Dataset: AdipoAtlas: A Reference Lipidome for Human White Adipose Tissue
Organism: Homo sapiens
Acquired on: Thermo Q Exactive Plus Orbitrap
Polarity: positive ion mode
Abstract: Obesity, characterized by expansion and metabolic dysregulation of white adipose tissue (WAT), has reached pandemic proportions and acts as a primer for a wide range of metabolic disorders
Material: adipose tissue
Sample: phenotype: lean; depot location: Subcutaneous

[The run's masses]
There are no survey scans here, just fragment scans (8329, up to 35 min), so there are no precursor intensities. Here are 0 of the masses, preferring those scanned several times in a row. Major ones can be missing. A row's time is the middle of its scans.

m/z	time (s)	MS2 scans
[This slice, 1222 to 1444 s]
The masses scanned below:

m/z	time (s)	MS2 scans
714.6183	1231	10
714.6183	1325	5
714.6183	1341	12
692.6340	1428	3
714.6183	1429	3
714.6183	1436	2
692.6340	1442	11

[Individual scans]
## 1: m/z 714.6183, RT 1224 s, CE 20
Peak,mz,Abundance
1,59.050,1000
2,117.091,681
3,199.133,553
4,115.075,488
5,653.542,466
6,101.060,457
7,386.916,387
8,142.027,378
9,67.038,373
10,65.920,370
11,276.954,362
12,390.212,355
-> Best ion formula, uncertain: C47H81NNaO2+. This ion alone may not settle the call. (p = 0.70).
Peaks: m/z 117.091 C6H13O2+; m/z 115.075 C6H11O2+; m/z 101.060 C5H9O2+; m/z 59.050 C3H7O+

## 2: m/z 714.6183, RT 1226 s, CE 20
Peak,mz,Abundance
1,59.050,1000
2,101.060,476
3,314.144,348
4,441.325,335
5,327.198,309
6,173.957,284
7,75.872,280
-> Best ion formula, uncertain: C47H81NNaO2+. This ion alone may not settle the call.

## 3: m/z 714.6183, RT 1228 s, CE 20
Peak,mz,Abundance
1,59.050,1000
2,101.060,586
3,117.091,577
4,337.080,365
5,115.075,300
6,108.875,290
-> Best ion formula, uncertain: C47H81NNaO2+. This ion alone may not settle the call. (p = 0.68).
Peaks: m/z 117.091 C6H13O2+; m/z 115.075 C6H11O2+; m/z 101.060 C5H9O2+; m/z 59.050 C3H7O+

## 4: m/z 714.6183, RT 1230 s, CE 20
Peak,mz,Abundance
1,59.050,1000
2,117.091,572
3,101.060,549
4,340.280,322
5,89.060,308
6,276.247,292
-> Best ion formula, uncertain: C47H81NNaO2+. This ion alone may not settle the call. (p = 0.66).
Peaks: m/z 117.091 C6H13O2+; m/z 101.060 C5H9O2+; m/z 59.050 C3H7O+

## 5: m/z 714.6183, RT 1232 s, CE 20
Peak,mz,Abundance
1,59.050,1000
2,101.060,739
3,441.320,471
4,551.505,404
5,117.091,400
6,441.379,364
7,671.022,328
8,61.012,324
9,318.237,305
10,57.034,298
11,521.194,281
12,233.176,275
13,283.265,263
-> Best ion formula, uncertain: C47H81NNaO2+. This ion alone may not settle the call. (p = 0.75).
Peaks: m/z 283.265 C18H35O2+; m/z 117.091 C6H13O2+; m/z 101.060 C5H9O2+; m/z 59.050 C3H7O+; m/z 57.034 C3H5O+

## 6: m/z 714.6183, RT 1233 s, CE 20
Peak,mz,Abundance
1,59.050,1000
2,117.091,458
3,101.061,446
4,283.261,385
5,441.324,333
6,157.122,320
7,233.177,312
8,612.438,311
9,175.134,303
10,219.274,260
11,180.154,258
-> Best ion formula, uncertain: C47H81NNaO2+. This ion alone may not settle the call. (p = 0.77).
Peaks: m/z 283.261 C18H35O2+; m/z 117.091 C6H13O2+; m/z 101.061 C5H9O2+; m/z 59.050 C3H7O+

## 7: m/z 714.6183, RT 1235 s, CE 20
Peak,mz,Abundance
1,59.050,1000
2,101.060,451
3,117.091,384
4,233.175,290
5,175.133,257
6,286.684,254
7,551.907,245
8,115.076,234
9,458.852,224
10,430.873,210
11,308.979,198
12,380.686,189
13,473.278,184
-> Best ion formula, uncertain: C47H81NNaO2+. This ion alone may not settle the call. (p = 0.83).
Peaks: m/z 117.091 C6H13O2+; m/z 115.076 C6H11O2+; m/z 101.060 C5H9O2+; m/z 59.050 C3H7O+

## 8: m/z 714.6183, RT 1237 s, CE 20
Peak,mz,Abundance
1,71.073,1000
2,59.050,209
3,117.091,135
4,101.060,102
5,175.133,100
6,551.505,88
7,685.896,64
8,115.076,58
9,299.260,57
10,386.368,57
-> Best ion formula, uncertain: C47H81NNaO2+. This ion alone may not settle the call. (p = 0.80).
Peaks: m/z 117.091 C6H13O2+; m/z 115.076 C6H11O2+; m/z 101.060 C5H9O2+; m/z 59.050 C3H7O+

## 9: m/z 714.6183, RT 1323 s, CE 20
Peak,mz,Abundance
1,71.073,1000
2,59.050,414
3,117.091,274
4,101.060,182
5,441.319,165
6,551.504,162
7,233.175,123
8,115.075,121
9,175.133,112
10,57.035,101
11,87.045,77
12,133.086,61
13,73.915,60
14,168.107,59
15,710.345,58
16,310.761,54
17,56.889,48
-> Best ion formula, uncertain: C47H81NNaO2+. This ion alone may not settle the call. (p = 0.60).
Peaks: m/z 117.091 C6H13O2+; m/z 115.075 C6H11O2+; m/z 101.060 C5H9O2+; m/z 87.045 C4H7O2+; m/z 59.050 C3H7O+; m/z 57.035 C3H5O+

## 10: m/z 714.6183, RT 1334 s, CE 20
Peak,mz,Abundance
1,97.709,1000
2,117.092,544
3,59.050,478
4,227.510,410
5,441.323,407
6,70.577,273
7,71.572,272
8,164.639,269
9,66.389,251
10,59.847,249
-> Best ion formula, uncertain: C47H81NNaO2+. This ion alone may not settle the call. Some main peaks are unassigned, so the spectrum may be mixed.

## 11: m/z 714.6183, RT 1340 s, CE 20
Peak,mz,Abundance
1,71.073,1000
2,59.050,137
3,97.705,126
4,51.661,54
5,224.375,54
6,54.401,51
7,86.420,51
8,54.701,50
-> Best ion formula, uncertain: C47H81NNaO2+. This ion alone may not settle the call. (p = 0.72).
Peaks: m/z 59.050 C3H7O+

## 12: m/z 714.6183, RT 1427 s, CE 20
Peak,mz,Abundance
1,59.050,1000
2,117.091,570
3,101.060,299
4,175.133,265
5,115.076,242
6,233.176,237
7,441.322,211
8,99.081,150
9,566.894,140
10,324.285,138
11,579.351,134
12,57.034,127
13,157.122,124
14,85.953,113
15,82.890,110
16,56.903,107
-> Best ion formula, uncertain: C47H81NNaO2+. This ion alone may not settle the call. (p = 0.67).
Peaks: m/z 324.285 C18H39NNaO2+; m/z 117.091 C6H13O2+; m/z 115.076 C6H11O2+; m/z 101.060 C5H9O2+; m/z 99.081 C6H11O+; m/z 59.050 C3H7O+; m/z 57.034 C3H5O+

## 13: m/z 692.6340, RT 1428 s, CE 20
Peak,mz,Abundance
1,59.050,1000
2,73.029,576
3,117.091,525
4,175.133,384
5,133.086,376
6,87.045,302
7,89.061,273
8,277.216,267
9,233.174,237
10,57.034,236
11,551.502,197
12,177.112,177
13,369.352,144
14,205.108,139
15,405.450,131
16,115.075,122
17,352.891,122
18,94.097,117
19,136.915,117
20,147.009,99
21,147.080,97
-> Best ion formula, uncertain: C47H82NO2+. (p = 0.56).
Peaks: m/z 369.352 C27H45+; m/z 277.216 C18H29O2+; m/z 147.080 C10H11O+; m/z 117.091 C6H13O2+; m/z 115.075 C6H11O2+; m/z 87.045 C4H7O2+; m/z 73.029 C3H5O2+; m/z 59.050 C3H7O+; m/z 57.034 C3H5O+
Structure candidates for C47H78O2 [M+NH4]+, most likely first: CCCCCC=CCC=CCC=CCCCCC(=O)OC1CCC2(C)C(=CCC3C2CCC2(C)C(C(C)CCC(CC)C(C)C)CCC32)C1 0.06; CCCCCC=CCC=CCC=CCC=CCCCC(=O)OC1CCC2(C)C(CCC3C2CCC2(C)C(C(C)CCCC(C)C)CCC32)C1 0.05; something else 0.89

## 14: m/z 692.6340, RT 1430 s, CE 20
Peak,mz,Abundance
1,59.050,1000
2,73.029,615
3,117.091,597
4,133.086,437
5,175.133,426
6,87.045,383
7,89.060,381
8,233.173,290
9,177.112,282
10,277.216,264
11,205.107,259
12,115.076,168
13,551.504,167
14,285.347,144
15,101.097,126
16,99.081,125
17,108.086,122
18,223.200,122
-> Best ion formula, uncertain: C47H82NO2+. (p = 0.56).
Peaks: m/z 277.216 C18H29O2+; m/z 117.091 C6H13O2+; m/z 115.076 C6H11O2+; m/z 101.097 C6H13O+; m/z 99.081 C6H11O+; m/z 87.045 C4H7O2+; m/z 73.029 C3H5O2+; m/z 59.050 C3H7O+
Structure candidates for C47H78O2 [M+NH4]+, most likely first: CCCCCC=CCC=CCC=CCCCCC(=O)OC1CCC2(C)C(=CCC3C2CCC2(C)C(C(C)CCC(CC)C(C)C)CCC32)C1 0.06; CCCCCC=CCC=CCC=CCC=CCCCC(=O)OC1CCC2(C)C(CCC3C2CCC2(C)C(C(C)CCCC(C)C)CCC32)C1 0.05; something else 0.89

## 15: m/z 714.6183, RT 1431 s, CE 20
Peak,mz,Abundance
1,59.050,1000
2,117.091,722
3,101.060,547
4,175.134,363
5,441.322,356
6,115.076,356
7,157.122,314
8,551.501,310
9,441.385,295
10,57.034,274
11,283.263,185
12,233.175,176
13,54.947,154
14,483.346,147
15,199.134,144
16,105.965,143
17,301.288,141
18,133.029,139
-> Best ion formula, uncertain: C47H81NNaO2+. This ion alone may not settle the call. (p = 0.56).
Peaks: m/z 283.263 C18H35O2+; m/z 133.029 C8H5O2+; m/z 117.091 C6H13O2+; m/z 115.076 C6H11O2+; m/z 101.060 C5H9O2+; m/z 59.050 C3H7O+; m/z 57.034 C3H5O+

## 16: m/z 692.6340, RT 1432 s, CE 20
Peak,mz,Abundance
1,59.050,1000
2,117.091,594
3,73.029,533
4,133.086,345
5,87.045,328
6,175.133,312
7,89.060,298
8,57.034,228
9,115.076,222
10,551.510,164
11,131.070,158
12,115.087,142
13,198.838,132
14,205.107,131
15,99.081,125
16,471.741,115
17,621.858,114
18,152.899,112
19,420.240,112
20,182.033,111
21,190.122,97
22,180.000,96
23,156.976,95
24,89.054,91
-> Best ion formula, uncertain: C47H82NO2+. (p = 0.56).
Peaks: m/z 190.122 C12H16NO+; m/z 117.091 C6H13O2+; m/z 115.076 C6H11O2+; m/z 99.081 C6H11O+; m/z 87.045 C4H7O2+; m/z 73.029 C3H5O2+; m/z 59.050 C3H7O+; m/z 57.034 C3H5O+
Structure candidates for C47H78O2 [M+NH4]+, most likely first: CCCCCC=CCC=CCC=CCCCCC(=O)OC1CCC2(C)C(=CCC3C2CCC2(C)C(C(C)CCC(CC)C(C)C)CCC32)C1 0.06; CCCCCC=CCC=CCC=CCC=CCCCC(=O)OC1CCC2(C)C(CCC3C2CCC2(C)C(C(C)CCCC(C)C)CCC32)C1 0.05; something else 0.89

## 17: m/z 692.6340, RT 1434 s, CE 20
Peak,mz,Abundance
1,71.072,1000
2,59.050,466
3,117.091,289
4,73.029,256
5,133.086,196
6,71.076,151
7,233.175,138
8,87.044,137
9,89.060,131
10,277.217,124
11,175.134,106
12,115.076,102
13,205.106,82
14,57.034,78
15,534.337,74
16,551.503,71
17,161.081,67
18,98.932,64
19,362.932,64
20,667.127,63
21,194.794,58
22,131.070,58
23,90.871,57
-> Best ion formula, uncertain: C47H82NO2+. A better scan would help confirm this. (p = 0.81).
Peaks: m/z 277.217 C18H29O2+; m/z 117.091 C6H13O2+; m/z 115.076 C6H11O2+; m/z 87.044 C4H7O2+; m/z 73.029 C3H5O2+; m/z 59.050 C3H7O+; m/z 57.034 C3H5O+

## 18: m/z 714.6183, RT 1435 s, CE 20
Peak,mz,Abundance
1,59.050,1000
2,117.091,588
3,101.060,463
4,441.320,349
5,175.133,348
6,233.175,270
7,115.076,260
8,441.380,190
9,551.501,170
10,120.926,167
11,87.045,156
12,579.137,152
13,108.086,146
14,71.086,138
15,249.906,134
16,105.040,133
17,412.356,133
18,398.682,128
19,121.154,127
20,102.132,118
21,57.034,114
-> Best ion formula, uncertain: C47H81NNaO2+. This ion alone may not settle the call. (p = 0.63).
Peaks: m/z 117.091 C6H13O2+; m/z 115.076 C6H11O2+; m/z 101.060 C5H9O2+; m/z 87.045 C4H7O2+; m/z 71.086 C5H11+; m/z 59.050 C3H7O+; m/z 57.034 C3H5O+

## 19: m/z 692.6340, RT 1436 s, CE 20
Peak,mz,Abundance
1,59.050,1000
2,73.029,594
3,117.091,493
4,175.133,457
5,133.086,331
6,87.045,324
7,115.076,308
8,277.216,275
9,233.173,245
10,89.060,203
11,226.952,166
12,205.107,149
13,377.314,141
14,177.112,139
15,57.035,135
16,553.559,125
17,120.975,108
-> Best ion formula, uncertain: C47H82NO2+. (p = 0.56).
Peaks: m/z 277.216 C18H29O2+; m/z 117.091 C6H13O2+; m/z 115.076 C6H11O2+; m/z 87.045 C4H7O2+; m/z 73.029 C3H5O2+; m/z 59.050 C3H7O+; m/z 57.035 C3H5O+
Structure candidates for C47H78O2 [M+NH4]+, most likely first: CCCCCC=CCC=CCC=CCCCCC(=O)OC1CCC2(C)C(=CCC3C2CCC2(C)C(C(C)CCC(CC)C(C)C)CCC32)C1 0.06; CCCCCC=CCC=CCC=CCC=CCCCC(=O)OC1CCC2(C)C(CCC3C2CCC2(C)C(C(C)CCCC(C)C)CCC32)C1 0.05; something else 0.89

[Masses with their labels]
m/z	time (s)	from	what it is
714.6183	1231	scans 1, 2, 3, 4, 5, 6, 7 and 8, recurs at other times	tentatively C47H81NNaO2+ (perhaps background, or a peak's tail)
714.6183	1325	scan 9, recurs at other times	tentatively C47H81NNaO2+ (perhaps background, or a peak's tail)
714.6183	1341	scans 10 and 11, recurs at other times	tentatively C47H81NNaO2+ (the spectrum may be mixed) (perhaps background, or a peak's tail)
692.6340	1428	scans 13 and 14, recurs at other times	tentatively C47H82NO2+ (perhaps background, or a peak's tail)
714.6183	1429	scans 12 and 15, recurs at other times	tentatively C47H81NNaO2+ (perhaps background, or a peak's tail)
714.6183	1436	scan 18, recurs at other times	tentatively C47H81NNaO2+ (perhaps background, or a peak's tail)
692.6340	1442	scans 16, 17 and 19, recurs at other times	tentatively C47H82NO2+ (perhaps background, or a peak's tail)